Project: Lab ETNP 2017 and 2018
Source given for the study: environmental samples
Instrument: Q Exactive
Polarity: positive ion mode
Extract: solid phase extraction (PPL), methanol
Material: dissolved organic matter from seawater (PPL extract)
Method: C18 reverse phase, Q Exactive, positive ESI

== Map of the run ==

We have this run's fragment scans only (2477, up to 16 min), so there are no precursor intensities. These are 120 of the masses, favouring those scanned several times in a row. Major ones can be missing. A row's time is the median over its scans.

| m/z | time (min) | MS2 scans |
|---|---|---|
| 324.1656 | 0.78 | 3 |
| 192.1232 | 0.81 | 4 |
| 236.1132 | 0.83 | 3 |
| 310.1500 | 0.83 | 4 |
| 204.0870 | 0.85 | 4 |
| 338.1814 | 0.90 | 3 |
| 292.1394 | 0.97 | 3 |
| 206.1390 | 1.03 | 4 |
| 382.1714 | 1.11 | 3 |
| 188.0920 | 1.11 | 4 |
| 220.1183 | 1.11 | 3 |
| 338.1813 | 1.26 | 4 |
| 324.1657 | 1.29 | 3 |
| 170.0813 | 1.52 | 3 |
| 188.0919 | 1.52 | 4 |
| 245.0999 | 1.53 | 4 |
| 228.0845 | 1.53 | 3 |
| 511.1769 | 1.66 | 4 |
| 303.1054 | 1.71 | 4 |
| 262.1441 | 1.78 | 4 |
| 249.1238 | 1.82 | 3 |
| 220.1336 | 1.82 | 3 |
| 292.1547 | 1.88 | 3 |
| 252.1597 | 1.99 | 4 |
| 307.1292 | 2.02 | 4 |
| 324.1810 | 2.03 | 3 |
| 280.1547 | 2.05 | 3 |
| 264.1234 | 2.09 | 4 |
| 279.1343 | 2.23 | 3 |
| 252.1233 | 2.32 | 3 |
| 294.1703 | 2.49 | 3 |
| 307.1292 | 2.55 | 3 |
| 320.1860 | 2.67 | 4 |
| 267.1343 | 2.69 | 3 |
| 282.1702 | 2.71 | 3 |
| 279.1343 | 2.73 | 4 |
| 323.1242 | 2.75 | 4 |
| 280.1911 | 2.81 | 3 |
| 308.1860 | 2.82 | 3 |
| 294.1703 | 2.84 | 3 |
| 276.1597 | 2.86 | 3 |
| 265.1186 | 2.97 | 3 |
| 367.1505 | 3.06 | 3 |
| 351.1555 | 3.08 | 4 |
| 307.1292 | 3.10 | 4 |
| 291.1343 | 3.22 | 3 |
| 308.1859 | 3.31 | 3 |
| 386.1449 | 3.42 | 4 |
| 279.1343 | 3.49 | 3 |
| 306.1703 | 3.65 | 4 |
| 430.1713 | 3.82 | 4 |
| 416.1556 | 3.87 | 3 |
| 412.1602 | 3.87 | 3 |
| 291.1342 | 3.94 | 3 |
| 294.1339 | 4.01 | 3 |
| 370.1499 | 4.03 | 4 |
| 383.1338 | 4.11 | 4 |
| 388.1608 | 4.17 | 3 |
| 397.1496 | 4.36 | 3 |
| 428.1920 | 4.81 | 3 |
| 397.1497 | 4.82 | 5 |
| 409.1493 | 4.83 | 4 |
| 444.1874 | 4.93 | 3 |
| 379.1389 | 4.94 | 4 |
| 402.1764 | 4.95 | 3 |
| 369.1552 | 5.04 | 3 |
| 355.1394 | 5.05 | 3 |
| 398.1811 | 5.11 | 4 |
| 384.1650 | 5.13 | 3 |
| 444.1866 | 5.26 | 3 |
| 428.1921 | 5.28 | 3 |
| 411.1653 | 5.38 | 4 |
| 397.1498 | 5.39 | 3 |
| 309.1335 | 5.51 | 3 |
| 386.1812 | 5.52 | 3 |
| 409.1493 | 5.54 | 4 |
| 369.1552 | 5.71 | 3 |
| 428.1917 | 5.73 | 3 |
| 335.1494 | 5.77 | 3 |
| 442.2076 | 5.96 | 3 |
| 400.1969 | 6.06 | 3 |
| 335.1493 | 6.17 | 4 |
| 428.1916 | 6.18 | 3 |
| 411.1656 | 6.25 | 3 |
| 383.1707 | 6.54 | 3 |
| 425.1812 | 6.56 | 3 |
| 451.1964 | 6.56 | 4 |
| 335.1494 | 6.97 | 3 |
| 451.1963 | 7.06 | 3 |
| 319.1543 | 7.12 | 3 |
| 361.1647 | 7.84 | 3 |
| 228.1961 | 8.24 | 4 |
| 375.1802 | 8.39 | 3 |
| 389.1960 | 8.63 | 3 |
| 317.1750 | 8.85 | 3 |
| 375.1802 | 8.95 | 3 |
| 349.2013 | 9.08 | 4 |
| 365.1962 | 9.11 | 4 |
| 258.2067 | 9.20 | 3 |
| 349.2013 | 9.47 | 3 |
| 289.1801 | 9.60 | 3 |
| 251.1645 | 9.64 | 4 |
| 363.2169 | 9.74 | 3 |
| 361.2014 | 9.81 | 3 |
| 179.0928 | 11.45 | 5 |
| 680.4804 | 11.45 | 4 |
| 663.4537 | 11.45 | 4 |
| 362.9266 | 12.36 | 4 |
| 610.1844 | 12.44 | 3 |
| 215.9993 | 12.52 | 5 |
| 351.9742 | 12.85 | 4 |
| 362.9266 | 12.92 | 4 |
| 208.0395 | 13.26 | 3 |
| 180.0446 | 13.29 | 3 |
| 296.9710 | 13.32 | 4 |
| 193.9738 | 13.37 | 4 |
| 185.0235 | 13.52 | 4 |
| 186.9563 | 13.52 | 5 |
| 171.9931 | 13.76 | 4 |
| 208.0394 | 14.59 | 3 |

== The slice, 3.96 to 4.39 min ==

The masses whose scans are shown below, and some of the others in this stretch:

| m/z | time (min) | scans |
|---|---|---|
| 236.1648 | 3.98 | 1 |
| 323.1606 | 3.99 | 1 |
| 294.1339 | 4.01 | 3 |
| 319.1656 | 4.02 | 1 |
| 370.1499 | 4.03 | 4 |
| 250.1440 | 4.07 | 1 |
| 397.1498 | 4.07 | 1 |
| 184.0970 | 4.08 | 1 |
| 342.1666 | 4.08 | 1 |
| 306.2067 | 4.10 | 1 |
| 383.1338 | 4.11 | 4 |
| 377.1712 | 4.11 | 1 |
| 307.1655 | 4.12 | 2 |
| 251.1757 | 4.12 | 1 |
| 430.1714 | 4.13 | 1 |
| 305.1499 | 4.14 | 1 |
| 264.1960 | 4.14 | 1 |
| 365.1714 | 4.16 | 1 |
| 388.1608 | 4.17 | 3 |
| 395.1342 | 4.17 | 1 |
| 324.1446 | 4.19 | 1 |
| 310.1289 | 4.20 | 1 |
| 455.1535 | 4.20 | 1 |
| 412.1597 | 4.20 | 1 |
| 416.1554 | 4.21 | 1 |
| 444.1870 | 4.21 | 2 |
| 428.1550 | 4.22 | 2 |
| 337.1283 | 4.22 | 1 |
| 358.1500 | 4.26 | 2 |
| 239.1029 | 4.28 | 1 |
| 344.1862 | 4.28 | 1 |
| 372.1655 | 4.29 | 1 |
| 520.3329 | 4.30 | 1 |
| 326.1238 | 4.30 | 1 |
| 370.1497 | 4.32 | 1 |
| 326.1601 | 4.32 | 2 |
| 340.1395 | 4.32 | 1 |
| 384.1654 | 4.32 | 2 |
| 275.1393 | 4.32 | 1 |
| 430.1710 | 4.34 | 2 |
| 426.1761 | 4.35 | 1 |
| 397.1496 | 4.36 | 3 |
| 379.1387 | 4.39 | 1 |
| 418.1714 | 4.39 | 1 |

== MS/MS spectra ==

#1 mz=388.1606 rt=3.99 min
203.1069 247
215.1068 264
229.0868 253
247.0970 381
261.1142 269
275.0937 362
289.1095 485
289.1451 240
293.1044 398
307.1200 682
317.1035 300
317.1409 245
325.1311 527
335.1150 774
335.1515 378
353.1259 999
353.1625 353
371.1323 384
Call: Ion formula C17H26NO9+; adduct and structure open. A better scan would help confirm this.

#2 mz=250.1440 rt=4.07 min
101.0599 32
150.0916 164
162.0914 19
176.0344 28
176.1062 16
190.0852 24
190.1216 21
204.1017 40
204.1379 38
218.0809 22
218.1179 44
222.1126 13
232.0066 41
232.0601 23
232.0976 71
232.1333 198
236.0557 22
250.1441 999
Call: Ion formula C14H20NO3+; adduct and structure open.
Peak assignments:
  101.0599 = C5H9O2+
  150.0916 = C9H12NO+
  162.0914 = C10H12NO+ loss of C4H8O2
  204.1017 = C12H14NO2+ loss of C2H6O
  204.1379 = C13H18NO+ loss of CH2O2
  218.1179 = C13H16NO2+ loss of CH4O
  222.1126 = C12H16NO3+ loss of C2H4
  232.1333 = C14H18NO2+ loss of H2O
  250.1441 = precursor

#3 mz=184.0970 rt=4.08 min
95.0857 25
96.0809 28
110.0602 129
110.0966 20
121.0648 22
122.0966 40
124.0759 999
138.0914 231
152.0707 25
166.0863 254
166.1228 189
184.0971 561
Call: Ion formula C9H14NO3+; adduct and structure open.
Peak assignments:
  110.0602 = C6H8NO+ loss of C3H6O2
  124.0759 = C7H10NO+ loss of C2H4O2
  138.0914 = C8H12NO+ loss of CH2O2
  166.0863 = C9H12NO2+ loss of H2O
  184.0971 = precursor

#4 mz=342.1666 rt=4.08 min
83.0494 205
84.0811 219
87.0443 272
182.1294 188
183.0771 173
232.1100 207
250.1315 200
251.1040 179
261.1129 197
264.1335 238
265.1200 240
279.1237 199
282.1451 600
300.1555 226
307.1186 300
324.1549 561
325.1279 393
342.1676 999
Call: Best ion formula, uncertain: C15H24N3O6+.
Peak assignments:
  83.0494 = C5H7O+
  84.0811 = C5H10N+
  87.0443 = C4H7O2+
  182.1294 = C9H16N3O+
  183.0771 = C8H11N2O3+
  232.1100 = C14H16O3+•
  250.1315 = C13H18N2O3+•
  251.1040 = C12H15N2O4+ loss of C3H9NO2
  282.1451 = C13H20N3O4+ loss of C2H4O2
  300.1555 = C13H22N3O5+ loss of C2H2O
  324.1549 = C15H22N3O5+ loss of H2O
  342.1676 = precursor

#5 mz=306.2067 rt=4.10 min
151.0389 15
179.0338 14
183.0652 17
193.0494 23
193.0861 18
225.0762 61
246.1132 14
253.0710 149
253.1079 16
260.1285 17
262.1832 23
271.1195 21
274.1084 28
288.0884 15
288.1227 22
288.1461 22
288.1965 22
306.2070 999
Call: Ion formula C18H28NO3+; adduct and structure open. A better scan would help confirm this.

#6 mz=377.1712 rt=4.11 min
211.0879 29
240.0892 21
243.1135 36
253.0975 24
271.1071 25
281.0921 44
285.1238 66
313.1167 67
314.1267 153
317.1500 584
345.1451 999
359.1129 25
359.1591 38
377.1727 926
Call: Ion formula C19H25N2O6+; adduct and structure open.
Peak assignments:
  281.0921 = C16H13N2O3+
  285.1238 = C16H17N2O3+ loss of C3H8O3
  314.1267 = C17H18N2O4+•
  317.1500 = C17H21N2O4+ loss of C2H4O2
  345.1451 = C18H21N2O5+ loss of CH4O
  377.1727 = precursor

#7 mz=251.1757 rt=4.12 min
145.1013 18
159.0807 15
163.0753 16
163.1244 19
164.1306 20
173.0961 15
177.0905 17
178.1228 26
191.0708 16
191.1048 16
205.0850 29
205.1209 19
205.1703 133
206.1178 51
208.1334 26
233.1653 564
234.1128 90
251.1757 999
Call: C14H23N2O2+; most likely C14H22N2O2 as [M+H]+. No structure assigned.
Peak assignments:
  178.1228 = C11H16NO+ loss of C3H7NO
  205.1703 = C13H21N2+ loss of CH2O2
  206.1178 = C12H16NO2+ loss of C2H7N
  208.1334 = C12H18NO2+ loss of C2H5N
  233.1653 = C14H21N2O+ loss of H2O
  251.1757 = precursor

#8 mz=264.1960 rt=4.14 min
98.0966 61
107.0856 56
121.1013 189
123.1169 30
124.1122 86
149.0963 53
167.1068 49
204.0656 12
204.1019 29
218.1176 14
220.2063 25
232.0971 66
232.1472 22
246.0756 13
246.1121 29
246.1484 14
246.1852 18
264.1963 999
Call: Ion formula C16H26NO2+; adduct and structure open.
Peak assignments:
  98.0966 = C6H12N+
  107.0856 = C8H11+
  121.1013 = C9H13+
  123.1169 = C9H15+
  124.1122 = C8H14N+
  149.0963 = C10H13O+
  167.1068 = C10H15O2+ loss of C6H11N
  220.2063 = C15H26N+ loss of CO2
  246.1852 = C16H24NO+ loss of H2O
  264.1963 = precursor

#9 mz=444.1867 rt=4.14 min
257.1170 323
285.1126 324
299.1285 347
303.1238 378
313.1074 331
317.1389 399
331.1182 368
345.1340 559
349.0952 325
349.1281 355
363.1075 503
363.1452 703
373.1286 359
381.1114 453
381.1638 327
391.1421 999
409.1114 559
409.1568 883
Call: No confident match or formula.

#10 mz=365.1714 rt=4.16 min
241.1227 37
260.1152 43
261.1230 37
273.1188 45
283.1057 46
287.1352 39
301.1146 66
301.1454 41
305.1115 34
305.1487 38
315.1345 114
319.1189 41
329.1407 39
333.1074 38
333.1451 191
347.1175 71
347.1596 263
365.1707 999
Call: C18H25N2O6+; most likely C18H24N2O6 as [M+H]+. No structure assigned.
Peak assignments:
  241.1227 = C16H17O2+
  260.1152 = C14H16N2O3+•
  261.1230 = C14H17N2O3+
  283.1057 = C13H17NO6+•
  315.1345 = C17H19N2O4+
  319.1189 = C17H19O6+ loss of CH6N2
  333.1451 = C17H21N2O5+ loss of CH4O
  347.1596 = C18H23N2O5+ loss of H2O
  365.1707 = precursor

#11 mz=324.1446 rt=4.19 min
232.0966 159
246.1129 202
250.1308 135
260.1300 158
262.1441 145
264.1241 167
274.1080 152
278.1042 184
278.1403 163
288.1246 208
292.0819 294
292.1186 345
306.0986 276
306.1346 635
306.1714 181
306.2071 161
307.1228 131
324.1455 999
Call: C16H22NO6+; most likely C16H21NO6 as [M+H]+. No structure assigned.
Peak assignments:
  232.0966 = C13H14NO3+ loss of C3H8O3
  246.1129 = C14H16NO3+ loss of C2H6O3
  262.1441 = C15H20NO3+ loss of CH2O3
  264.1241 = C14H18NO4+ loss of C2H4O2
  274.1080 = C15H16NO4+
  292.1186 = C15H18NO5+ loss of CH4O
  306.1346 = C16H20NO5+ loss of H2O
  324.1455 = precursor

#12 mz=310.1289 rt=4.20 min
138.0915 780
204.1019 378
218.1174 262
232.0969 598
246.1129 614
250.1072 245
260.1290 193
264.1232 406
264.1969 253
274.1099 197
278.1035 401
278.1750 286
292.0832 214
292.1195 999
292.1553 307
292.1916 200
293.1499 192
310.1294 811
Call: Ion formula C15H20NO6+; adduct and structure open.
Peak assignments:
  138.0915 = C8H12NO+
  204.1019 = C12H14NO2+
  218.1174 = C13H16NO2+ loss of C2H4O4
  232.0969 = C13H14NO3+ loss of C2H6O3
  246.1129 = C14H16NO3+ loss of CH2O2 + H2O
  250.1072 = C13H16NO4+ loss of C2H4O2
  264.1232 = C14H18NO4+ loss of CH2O2
  278.1035 = C14H16NO5+ loss of CH4O
  310.1294 = precursor

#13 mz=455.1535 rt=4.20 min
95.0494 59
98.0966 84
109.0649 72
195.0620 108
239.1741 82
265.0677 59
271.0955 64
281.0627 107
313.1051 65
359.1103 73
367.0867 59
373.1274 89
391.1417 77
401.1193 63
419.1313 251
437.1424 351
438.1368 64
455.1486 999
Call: Precursor loses H2O to 437.1424. By mass alone: 109.0649 C7H9O+, 98.0966 C6H12N+, 95.0494 C6H7O+.

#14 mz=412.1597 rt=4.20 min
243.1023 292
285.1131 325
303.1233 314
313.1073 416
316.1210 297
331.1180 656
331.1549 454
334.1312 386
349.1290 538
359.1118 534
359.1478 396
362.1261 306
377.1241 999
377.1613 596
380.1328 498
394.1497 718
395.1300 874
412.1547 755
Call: Precursor loses H2O to 394.1497, CH4O to 380.1328.

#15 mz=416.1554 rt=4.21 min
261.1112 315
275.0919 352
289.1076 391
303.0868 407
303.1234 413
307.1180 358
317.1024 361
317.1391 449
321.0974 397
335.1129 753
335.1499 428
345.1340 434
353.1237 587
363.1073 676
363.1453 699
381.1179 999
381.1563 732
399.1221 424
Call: C18H26NO10+; most likely C18H22O10 as [M+NH4]+. No structure assigned.
Peak assignments:
  275.0919 = C15H15O5+
  289.1076 = C16H17O5+
  303.0868 = C16H15O6+
  303.1234 = C17H19O5+
  307.1180 = C16H19O6+
  317.1024 = C17H17O6+
  321.0974 = C16H17O7+
  335.1129 = C17H19O7+
  353.1237 = C17H21O8+ loss of CH5NO2
  363.1073 = C18H19O8+ loss of 2 H2O + NH3
  381.1179 = C18H21O9+ loss of H2O + NH3

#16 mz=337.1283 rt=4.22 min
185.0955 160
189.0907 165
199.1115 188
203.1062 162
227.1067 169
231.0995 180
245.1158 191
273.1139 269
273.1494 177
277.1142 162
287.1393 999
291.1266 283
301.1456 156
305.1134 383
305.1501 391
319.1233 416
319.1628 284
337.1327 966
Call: Not annotated.

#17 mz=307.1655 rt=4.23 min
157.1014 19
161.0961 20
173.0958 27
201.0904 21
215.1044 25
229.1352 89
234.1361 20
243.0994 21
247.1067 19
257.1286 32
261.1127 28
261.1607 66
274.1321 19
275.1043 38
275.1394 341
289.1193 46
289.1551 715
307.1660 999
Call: C16H23N2O4+; most likely C16H22N2O4 as [M+H]+. No structure assigned.
Peak assignments:
  257.1286 = C15H17N2O2+
  261.1607 = C15H21N2O2+ loss of CH2O2
  275.1394 = C15H19N2O3+ loss of CH4O
  289.1551 = C16H21N2O3+ loss of H2O
  307.1660 = precursor

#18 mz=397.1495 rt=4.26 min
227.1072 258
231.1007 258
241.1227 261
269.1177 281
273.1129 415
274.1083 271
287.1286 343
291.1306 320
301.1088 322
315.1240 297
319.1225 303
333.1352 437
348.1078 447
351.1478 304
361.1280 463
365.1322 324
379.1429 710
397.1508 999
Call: C19H25O9+; most likely C19H24O9 as [M+H]+. No structure assigned.
Peak assignments:
  227.1072 = C15H15O2+
  241.1227 = C16H17O2+
  269.1177 = C17H17O3+
  273.1129 = C16H17O4+
  287.1286 = C17H19O4+
  315.1240 = C18H19O5+
  361.1280 = C19H21O7+ loss of 2 H2O
  397.1508 = precursor

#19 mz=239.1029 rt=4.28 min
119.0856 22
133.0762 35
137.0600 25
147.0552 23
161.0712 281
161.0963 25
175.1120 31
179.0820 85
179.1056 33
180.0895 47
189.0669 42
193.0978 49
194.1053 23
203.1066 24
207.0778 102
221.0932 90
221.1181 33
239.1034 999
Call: C11H15N2O4+; most likely C11H14N2O4 as [M+H]+. No structure assigned.
Chance of each structure for C11H14N2O4 [M+H]+:
  3-[5-(3-methoxy-3-oxopropyl)pyrazin-2-yl]propanoic acid, COC(=O)CCc1cnc(CCC(=O)O)cn1 (0.17)
  none of these (0.83)
Peak assignments:
  119.0856 = C9H11+
  133.0762 = C8H9N2+
  137.0600 = C8H9O2+
  147.0552 = C8H7N2O+ loss of C3H8O3
  161.0712 = C9H9N2O+ loss of C2H6O3
  179.0820 = C9H11N2O2+ loss of C2H4O2
  180.0895 = C9H12N2O2+•
  189.0669 = C10H9N2O2+
  193.0978 = C10H13N2O2+ loss of CH2O2
  221.0932 = C11H13N2O3+ loss of H2O
  239.1034 = precursor

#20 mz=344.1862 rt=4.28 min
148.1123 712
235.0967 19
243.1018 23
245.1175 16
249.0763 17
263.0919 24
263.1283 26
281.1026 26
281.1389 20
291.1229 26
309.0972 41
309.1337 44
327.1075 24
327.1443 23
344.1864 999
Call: Best ion formula, uncertain: C20H26NO4+.
Peak assignments:
  148.1123 = C10H14N+
  344.1864 = precursor

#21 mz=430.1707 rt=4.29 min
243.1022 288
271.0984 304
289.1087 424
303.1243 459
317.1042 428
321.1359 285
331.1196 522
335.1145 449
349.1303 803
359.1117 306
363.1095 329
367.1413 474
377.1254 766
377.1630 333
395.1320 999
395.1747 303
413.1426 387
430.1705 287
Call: C19H28NO10+; most likely C19H24O10 as [M+NH4]+. No structure assigned.

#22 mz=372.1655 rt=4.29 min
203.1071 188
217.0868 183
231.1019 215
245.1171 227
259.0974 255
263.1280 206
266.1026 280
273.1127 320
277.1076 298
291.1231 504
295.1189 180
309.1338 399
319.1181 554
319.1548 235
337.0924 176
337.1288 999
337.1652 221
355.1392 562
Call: Ion formula C17H26NO8+; adduct and structure open.
Peak assignments:
  203.1071 = C13H15O2+
  231.1019 = C14H15O3+
  245.1171 = C15H17O3+
  259.0974 = C15H15O4+
  263.1280 = C15H19O4+
  266.1026 = C13H16NO5+
  273.1127 = C16H17O4+
  277.1076 = C15H17O5+
  291.1231 = C16H19O5+
  295.1189 = C15H19O6+ loss of C2H7NO2
  309.1338 = C16H21O6+ loss of CH5NO2
  319.1181 = C17H19O6+ loss of 2 H2O + NH3
  337.1288 = C17H21O7+ loss of H2O + NH3
  355.1392 = C17H23O8+ loss of NH3

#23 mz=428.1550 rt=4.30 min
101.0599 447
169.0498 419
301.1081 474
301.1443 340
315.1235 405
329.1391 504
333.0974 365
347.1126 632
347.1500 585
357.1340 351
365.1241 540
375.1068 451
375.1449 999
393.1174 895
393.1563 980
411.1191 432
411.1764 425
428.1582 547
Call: C19H26NO10+; most likely C19H22O10 as [M+NH4]+. No structure assigned.
Peak assignments:
  101.0599 = C5H9O2+
  169.0498 = C8H9O4+
  301.1081 = C17H17O5+
  301.1443 = C18H21O4+
  315.1235 = C18H19O5+
  333.0974 = C17H17O7+
  347.1126 = C18H19O7+
  365.1241 = C18H21O8+ loss of CH5NO2
  393.1174 = C19H21O9+ loss of H2O + NH3
  428.1582 = precursor

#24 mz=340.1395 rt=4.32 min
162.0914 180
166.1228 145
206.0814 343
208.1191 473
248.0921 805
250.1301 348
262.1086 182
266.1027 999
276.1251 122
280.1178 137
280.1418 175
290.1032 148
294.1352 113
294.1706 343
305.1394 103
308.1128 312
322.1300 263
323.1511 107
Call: C16H22NO7+; most likely C16H21NO7 as [M+H]+. No structure assigned.
Peak assignments:
  162.0914 = C10H12NO+
  166.1228 = C10H16NO+
  206.0814 = C11H12NO3+
  208.1191 = C8H18NO5+
  248.0921 = C13H14NO4+ loss of C3H8O3
  262.1086 = C14H16NO4+ loss of C2H6O3
  266.1027 = C13H16NO5+ loss of C3H6O2
  280.1178 = C14H18NO5+ loss of C2H4O2
  290.1032 = C15H16NO5+
  308.1128 = C15H18NO6+ loss of CH4O
  322.1300 = C16H20NO6+ loss of H2O

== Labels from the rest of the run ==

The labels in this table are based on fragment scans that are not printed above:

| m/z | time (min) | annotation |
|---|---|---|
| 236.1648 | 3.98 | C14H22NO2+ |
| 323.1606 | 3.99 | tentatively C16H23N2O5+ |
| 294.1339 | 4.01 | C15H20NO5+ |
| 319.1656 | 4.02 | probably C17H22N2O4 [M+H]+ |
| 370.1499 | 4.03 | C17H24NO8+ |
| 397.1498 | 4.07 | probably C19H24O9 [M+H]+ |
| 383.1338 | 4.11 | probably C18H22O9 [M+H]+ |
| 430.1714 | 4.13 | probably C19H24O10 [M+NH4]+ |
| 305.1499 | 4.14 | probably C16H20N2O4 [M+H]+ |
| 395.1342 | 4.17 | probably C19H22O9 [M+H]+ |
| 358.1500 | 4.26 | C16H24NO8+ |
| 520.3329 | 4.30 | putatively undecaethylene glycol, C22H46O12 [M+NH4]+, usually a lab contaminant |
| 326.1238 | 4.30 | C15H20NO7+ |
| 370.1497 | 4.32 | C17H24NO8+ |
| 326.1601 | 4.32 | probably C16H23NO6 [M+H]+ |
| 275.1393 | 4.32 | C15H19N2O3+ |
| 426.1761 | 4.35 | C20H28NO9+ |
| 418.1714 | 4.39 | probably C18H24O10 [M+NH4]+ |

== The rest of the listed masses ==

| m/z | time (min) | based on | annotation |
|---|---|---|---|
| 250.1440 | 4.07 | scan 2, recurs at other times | C14H20NO3+ (perhaps background, or a peak's tail) |
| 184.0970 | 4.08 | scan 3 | C9H14NO3+ |
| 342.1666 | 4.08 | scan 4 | tentatively C15H24N3O6+ |
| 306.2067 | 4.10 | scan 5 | probably C18H28NO3+ |
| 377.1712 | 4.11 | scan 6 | C19H25N2O6+ |
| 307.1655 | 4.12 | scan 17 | probably C16H22N2O4 [M+H]+ |
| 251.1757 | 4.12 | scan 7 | probably C14H22N2O2 [M+H]+ |
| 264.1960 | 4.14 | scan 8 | C16H26NO2+ |
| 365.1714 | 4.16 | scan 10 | probably C18H24N2O6 [M+H]+ |
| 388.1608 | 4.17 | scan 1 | probably C17H26NO9+ |
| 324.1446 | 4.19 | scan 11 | probably C16H21NO6 [M+H]+ |
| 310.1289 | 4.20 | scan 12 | C15H20NO6+ |
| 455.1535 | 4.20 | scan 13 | not assigned |
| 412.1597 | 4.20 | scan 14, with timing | probably [M+NH4]+ of the molecule that gives 395.1342 (C19H22O9) |
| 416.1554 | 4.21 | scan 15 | probably C18H22O10 [M+NH4]+ |
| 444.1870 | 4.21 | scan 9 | not assigned |
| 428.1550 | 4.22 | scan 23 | probably C19H22O10 [M+NH4]+ |
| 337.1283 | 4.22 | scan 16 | not assigned |
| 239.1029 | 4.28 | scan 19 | probably C11H14N2O4 [M+H]+ |
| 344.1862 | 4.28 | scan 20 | tentatively C20H26NO4+ |
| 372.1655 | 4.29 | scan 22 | C17H26NO8+ |
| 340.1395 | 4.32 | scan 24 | probably C16H21NO7 [M+H]+ |
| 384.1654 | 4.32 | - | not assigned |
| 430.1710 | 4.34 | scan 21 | probably C19H24O10 [M+NH4]+ |
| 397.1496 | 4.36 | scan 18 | probably C19H24O9 [M+H]+ |
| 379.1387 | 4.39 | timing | probably [M+H-H2O]+ of the molecule that gives 397.1496 (C19H24O9) |

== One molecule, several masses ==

- At 4.17 min, 2 masses probably come from one molecule, C19H22O9: 395.1342 [M+H]+ and 412.1597 [M+NH4]+.
- At 4.36 min, 2 masses probably come from one molecule, C19H24O9: 397.1496 [M+H]+ and 379.1387 [M+H-H2O]+.